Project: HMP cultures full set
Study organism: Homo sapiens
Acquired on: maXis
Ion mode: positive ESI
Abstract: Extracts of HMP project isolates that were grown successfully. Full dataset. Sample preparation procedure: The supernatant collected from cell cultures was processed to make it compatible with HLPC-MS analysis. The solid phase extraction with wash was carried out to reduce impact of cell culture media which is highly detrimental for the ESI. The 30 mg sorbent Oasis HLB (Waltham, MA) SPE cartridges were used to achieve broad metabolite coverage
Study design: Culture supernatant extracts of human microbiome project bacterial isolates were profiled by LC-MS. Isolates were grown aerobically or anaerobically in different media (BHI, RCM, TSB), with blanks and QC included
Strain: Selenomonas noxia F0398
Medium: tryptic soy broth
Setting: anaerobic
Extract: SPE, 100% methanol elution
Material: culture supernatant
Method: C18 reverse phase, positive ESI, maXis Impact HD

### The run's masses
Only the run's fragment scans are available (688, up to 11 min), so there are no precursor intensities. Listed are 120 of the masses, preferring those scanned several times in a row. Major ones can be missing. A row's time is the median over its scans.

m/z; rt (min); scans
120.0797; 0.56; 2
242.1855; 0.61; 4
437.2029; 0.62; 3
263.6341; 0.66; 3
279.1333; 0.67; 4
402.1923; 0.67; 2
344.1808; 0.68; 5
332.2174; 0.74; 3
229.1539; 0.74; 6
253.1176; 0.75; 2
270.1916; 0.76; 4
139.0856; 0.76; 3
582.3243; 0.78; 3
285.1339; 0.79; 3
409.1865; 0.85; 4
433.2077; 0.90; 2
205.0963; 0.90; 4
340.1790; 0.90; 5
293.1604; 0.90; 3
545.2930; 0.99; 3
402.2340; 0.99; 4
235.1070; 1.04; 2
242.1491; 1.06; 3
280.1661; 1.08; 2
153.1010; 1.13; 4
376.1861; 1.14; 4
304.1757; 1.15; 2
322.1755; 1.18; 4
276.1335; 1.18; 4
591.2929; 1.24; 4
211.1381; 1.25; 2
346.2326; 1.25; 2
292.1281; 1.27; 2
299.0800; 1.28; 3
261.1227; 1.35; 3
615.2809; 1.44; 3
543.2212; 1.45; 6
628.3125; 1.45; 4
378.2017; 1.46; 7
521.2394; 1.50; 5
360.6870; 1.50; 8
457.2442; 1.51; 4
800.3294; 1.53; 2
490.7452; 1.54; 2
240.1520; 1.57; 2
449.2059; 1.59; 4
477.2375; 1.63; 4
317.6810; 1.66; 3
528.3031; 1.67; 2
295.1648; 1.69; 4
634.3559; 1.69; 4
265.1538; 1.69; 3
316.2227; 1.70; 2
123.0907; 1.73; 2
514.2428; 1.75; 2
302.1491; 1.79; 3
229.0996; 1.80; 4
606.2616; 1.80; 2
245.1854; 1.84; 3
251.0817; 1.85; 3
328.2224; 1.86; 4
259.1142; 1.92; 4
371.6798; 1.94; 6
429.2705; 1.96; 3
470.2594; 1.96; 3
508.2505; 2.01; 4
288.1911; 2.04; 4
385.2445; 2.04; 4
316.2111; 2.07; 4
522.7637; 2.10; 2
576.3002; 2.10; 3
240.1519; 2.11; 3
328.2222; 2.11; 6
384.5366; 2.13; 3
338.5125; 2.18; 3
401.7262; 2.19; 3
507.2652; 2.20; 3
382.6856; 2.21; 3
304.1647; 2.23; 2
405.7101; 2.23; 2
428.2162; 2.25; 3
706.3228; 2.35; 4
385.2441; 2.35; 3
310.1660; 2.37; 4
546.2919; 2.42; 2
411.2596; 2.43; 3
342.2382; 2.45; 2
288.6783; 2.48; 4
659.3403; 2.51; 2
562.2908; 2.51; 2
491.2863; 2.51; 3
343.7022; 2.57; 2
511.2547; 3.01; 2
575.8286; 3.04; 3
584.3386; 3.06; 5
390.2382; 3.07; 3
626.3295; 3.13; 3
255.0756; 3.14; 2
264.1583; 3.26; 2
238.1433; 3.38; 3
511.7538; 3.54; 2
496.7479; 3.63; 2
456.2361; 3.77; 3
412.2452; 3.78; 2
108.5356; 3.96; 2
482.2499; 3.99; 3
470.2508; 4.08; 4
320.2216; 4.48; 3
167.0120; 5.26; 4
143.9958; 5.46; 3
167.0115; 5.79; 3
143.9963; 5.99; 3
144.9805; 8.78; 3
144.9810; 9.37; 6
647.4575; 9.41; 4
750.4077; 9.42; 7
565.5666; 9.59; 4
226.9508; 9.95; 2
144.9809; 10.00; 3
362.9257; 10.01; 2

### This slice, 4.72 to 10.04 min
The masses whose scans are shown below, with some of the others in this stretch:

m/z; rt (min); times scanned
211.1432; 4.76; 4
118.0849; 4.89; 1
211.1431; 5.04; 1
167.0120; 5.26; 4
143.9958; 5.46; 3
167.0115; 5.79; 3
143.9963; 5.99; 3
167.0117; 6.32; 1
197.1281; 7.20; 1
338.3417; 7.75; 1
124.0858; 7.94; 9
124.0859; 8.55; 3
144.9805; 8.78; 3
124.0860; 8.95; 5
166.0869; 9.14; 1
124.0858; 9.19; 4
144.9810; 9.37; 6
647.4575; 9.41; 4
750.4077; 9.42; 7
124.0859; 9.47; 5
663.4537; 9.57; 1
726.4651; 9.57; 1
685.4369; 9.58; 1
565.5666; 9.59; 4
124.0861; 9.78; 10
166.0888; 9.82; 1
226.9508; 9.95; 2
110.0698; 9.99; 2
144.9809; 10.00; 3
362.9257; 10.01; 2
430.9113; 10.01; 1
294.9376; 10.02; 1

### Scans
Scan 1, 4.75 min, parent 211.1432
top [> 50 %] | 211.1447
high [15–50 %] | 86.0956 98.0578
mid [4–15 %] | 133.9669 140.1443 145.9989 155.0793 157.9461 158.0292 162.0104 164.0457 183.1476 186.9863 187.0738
Best ion formula, uncertain: C11H19N2O2+.

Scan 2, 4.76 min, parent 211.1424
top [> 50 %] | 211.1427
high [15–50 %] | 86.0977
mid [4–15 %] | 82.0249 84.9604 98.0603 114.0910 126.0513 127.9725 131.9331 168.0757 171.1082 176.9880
Composition C11H19N2O2+; not identified further. This scan alone may not settle the call.

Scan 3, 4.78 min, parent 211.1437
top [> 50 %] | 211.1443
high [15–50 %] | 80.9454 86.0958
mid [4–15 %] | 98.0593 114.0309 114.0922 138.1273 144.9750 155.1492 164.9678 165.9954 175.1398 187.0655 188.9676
Likely formula C11H18N2O2 ([M+H]+, ion C11H19N2O2+).

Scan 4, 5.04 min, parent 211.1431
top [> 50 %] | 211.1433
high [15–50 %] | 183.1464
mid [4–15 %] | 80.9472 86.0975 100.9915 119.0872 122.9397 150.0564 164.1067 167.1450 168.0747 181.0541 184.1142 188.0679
Composition C11H19N2O2+; not identified further. This scan alone may not settle the call.

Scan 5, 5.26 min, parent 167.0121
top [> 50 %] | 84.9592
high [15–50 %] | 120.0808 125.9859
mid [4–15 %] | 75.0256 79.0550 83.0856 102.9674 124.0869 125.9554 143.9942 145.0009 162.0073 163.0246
Likely inorganic or metal-containing ion. Estimated probability 0.80.

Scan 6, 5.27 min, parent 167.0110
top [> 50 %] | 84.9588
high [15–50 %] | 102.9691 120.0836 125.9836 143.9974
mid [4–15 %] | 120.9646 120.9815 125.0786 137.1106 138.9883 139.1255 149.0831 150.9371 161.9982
Likely inorganic or metal-containing ion. Estimated probability 0.80.

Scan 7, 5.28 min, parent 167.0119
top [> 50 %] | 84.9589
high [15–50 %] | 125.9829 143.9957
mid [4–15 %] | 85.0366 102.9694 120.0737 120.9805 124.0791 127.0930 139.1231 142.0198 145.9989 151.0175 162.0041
Likely inorganic or metal-containing ion. Estimated probability 0.80.

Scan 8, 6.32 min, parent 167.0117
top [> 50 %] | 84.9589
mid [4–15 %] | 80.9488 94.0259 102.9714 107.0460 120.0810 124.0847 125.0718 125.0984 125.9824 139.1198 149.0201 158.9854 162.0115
Likely inorganic or metal-containing ion. Estimated probability 0.80.

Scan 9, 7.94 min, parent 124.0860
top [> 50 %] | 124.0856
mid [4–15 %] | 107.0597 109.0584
Likely formula C6H9N3 ([M+H]+, ion C6H10N3+). This scan alone may not settle the call. Estimated probability 0.82.
Candidates for C6H9N3 [M+H]+, with the chance of each:
- 4-methylpyridine-2,3-diamine, Cc1ccnc(N)c1N, p=16%
- 4-methylpyridine-3,5-diamine, Cc1c(N)cncc1N, p=3%
- something else, p=81%
Assigned peaks:
- 124.0856 precursor
- 107.0597 C6H7N2+ (NH3 lost)

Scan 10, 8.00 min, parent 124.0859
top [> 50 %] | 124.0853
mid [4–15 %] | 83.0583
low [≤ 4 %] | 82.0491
Composition C6H10N3+; not identified further. This scan alone may not settle the call.

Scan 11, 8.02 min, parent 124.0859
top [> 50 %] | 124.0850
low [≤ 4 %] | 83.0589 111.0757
Composition C6H10N3+; not identified further. This scan alone may not settle the call.

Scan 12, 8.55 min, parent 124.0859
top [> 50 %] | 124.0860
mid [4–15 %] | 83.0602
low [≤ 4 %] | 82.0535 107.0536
Best ion formula, uncertain: C6H10N3+. This scan alone may not settle the call. Estimated probability 0.88.
Assigned peaks:
- 124.0860 precursor
- 83.0602 C4H7N2+ (C2H3N lost)

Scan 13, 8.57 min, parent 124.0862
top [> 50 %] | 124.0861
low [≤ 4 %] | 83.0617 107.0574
Composition C6H10N3+; not identified further. This scan alone may not settle the call.

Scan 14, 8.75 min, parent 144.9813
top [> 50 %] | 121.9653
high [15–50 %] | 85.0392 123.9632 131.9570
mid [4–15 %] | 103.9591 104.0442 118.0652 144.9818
Likely inorganic or metal-containing ion. Estimated probability 0.80.

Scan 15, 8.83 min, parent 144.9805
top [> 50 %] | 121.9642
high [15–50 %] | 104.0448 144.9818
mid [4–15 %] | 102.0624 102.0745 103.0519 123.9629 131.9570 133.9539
Best ion formula, uncertain: C2H7ClO3P+. This scan alone may not settle the call. Much of the strong signal is not assigned to this ion.

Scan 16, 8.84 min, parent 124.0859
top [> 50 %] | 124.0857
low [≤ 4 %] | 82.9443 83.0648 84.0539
Composition C6H10N3+; not identified further. This scan alone may not settle the call.

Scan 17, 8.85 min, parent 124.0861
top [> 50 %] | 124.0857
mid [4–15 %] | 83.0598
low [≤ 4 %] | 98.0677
Composition C6H10N3+; not identified further. This scan alone may not settle the call. Estimated probability 0.97.
Assigned peaks:
- 124.0857 precursor
- 83.0598 C4H7N2+ (C2H3N lost)

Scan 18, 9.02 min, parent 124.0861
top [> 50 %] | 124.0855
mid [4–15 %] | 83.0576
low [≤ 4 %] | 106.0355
Composition C6H10N3+; not identified further. This scan alone may not settle the call.

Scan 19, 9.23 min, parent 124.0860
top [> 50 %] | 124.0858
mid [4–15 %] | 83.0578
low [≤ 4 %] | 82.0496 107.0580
Composition C6H10N3+; not identified further. This scan alone may not settle the call.

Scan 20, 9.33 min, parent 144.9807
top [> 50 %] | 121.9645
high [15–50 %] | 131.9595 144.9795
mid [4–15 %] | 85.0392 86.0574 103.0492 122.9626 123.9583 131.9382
Likely inorganic or metal-containing ion. Estimated probability 0.80.

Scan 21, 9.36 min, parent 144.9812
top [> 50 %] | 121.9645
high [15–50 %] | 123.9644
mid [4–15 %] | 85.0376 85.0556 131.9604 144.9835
Likely inorganic or metal-containing ion. Estimated probability 0.80.

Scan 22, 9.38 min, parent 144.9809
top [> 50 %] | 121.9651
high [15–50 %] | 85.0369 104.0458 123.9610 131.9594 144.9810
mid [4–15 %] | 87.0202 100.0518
Likely inorganic or metal-containing ion. Estimated probability 0.80.

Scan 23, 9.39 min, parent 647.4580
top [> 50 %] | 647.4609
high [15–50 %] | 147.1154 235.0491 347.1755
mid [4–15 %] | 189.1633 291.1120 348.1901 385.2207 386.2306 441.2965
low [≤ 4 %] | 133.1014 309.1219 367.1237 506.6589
By mass alone: 133.1014 C10H13+.

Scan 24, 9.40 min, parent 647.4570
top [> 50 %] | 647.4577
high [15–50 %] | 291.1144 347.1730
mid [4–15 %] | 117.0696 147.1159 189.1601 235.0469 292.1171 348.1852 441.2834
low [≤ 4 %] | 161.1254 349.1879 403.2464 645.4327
[M+H]+ of C42H63O3P; best candidate, uncertain: Irgafos 168, CC(C)(C)c1ccc(OP(Oc2ccc(C(C)(C)C)cc2C(C)(C)C)Oc2ccc(C(C)(C)C)cc2C(C)(C)C)c(C(C)(C)C)c1. Estimated probability 0.64. Likely class: Benzene and substituted derivatives.
Candidates for C42H63O3P [M+H]+, with the chance of each:
- Irgafos 168, CC(C)(C)c1ccc(OP(Oc2ccc(C(C)(C)C)cc2C(C)(C)C)Oc2ccc(C(C)(C)C)cc2C(C)(C)C)c(C(C)(C)C)c1, p=64%
- tris[2-tert-butyl-4-(2-methylpropyl)phenyl] phosphite, CC(C)Cc1ccc(OP(Oc2ccc(CC(C)C)cc2C(C)(C)C)Oc2ccc(CC(C)C)cc2C(C)(C)C)c(C(C)(C)C)c1, p=3%
- something else, p=33%
Assigned peaks:
- 647.4577 precursor
- 349.1879 C20H30O3P+
- 347.1730 C20H28O3P+
- 147.1159 C11H15+
- 117.0696 C9H9+

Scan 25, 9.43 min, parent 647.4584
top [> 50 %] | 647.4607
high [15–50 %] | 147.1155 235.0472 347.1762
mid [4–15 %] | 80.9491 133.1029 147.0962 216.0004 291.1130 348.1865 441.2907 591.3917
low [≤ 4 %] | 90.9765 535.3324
Mass differences fit C4H8 to 591.3917. By mass alone: 147.1155 C11H15+.

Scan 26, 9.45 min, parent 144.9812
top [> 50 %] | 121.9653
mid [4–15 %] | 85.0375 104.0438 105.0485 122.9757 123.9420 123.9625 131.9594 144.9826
Best ion formula, uncertain: C2H7ClO3P+. This scan alone may not settle the call. Much of the strong signal is not assigned to this ion.

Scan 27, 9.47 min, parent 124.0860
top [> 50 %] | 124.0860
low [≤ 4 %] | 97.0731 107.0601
Likely formula C6H9N3 ([M+H]+, ion C6H10N3+). This scan alone may not settle the call. Estimated probability 0.75.
Candidates for C6H9N3 [M+H]+, with the chance of each:
- benzene-1,3,5-triamine, Nc1cc(N)cc(N)c1, p=23%
- benzene-1,2,4-triamine, Nc1ccc(N)c(N)c1, p=5%
- 5,6-dihydro-1,3-diazocin-4-amine, NC1=NC=NC=CCC1, p=4%
- something else, p=68%
Assigned peaks:
- 124.0860 precursor
- 107.0601 C6H7N2+ (NH3 lost)

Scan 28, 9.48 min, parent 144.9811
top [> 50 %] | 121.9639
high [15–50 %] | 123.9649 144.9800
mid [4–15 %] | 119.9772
Best ion formula, uncertain: C2H7ClO3P+. Much of the strong signal is not assigned to this ion.

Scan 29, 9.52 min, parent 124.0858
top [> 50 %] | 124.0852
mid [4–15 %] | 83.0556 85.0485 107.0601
Best ion formula, uncertain: C6H10N3+. This scan alone may not settle the call.

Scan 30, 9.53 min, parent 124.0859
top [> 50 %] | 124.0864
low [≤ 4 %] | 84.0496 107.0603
Composition C6H10N3+; not identified further. This scan alone may not settle the call.

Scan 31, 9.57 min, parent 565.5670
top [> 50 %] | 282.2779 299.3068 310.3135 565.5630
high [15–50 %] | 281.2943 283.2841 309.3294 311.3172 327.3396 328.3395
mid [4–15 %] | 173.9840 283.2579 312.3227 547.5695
Best ion formula, uncertain: C36H73N2O2+. This scan alone may not settle the call.

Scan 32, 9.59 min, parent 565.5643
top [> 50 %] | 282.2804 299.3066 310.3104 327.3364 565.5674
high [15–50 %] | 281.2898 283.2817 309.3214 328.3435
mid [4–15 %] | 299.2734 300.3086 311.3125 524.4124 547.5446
Composition C36H73N2O2+; not identified further. This scan alone may not settle the call.

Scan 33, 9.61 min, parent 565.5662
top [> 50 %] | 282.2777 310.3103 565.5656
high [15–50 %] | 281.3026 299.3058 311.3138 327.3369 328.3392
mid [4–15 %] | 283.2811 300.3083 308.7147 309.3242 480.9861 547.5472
[M+H]+ of C36H72N2O2; probably N-[2-(hexadecanoylamino)ethyl]octadecanamide, CCCCCCCCCCCCCCCCCC(=O)NCCNC(=O)CCCCCCCCCCCCCCC or a near isomer. Estimated probability 0.74. Likely class: Fatty Acyls. This scan alone may not settle the call.
Assigned peaks:
- 565.5656 precursor
- 327.3369 C20H43N2O+
- 310.3103 C20H40NO+
- 309.3242 C20H41N2+
- 299.3058 C18H39N2O+
- 282.2777 C18H36NO+

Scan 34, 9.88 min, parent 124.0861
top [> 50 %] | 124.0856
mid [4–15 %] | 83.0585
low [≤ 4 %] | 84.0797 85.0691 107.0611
Composition C6H10N3+; not identified further. This scan alone may not settle the call.

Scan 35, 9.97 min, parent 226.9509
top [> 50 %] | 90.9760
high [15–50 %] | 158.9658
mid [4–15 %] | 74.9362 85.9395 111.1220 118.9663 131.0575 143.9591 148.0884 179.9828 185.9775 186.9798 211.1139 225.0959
Likely salt cluster ion. Estimated probability 0.97.

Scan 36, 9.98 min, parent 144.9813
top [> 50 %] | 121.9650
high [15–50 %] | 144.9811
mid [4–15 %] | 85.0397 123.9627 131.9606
Likely inorganic or metal-containing ion. Estimated probability 0.80.

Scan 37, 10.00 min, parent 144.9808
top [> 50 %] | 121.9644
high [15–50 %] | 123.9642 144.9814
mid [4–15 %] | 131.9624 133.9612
Likely inorganic or metal-containing ion. Estimated probability 0.80.

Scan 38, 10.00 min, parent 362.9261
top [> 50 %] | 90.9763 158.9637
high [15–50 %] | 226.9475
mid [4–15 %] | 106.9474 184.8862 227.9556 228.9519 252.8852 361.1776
Likely salt cluster ion. Estimated probability 0.80.

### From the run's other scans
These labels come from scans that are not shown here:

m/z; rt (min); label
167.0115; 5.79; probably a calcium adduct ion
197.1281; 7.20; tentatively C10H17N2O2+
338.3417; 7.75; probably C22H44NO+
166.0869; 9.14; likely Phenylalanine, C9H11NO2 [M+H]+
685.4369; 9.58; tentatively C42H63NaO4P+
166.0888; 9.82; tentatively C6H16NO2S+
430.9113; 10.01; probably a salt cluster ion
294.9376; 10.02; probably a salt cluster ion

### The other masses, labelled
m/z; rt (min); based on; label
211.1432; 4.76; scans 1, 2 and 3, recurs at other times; probably C11H18N2O2 [M+H]+ (perhaps background, or a peak's tail)
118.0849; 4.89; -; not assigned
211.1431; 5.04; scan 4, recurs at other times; probably C11H19N2O2+ (perhaps background, or a peak's tail)
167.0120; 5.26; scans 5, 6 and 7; probably an inorganic or metal-containing ion
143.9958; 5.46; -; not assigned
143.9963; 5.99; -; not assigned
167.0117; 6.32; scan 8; probably an inorganic or metal-containing ion
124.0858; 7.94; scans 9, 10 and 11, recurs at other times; probably C6H9N3 [M+H]+ (perhaps background, or a peak's tail)
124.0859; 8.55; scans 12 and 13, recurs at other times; tentatively C6H10N3+ (perhaps background, or a peak's tail)
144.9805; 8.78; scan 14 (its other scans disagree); probably an inorganic or metal-containing ion
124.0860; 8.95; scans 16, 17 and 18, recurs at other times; probably C6H10N3+ (perhaps background, or a peak's tail)
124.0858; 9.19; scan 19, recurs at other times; probably C6H10N3+ (perhaps background, or a peak's tail)
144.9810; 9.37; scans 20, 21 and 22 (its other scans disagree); probably an inorganic or metal-containing ion
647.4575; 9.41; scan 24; tentatively Irgafos 168, C42H63O3P [M+H]+, usually a lab contaminant
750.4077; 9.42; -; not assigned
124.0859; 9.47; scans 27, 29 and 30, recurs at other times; probably C6H9N3 [M+H]+ (perhaps background, or a peak's tail)
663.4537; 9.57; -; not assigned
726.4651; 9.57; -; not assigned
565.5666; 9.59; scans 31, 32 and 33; likely N-[2-(hexadecanoylamino)ethyl]octadecanamide or an isomer, C36H72N2O2 [M+H]+, usually a lab contaminant
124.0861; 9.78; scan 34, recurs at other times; probably C6H10N3+ (perhaps background, or a peak's tail)
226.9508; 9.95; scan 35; probably a salt cluster ion
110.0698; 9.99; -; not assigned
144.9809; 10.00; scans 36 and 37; probably an inorganic or metal-containing ion
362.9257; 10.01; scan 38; probably a salt cluster ion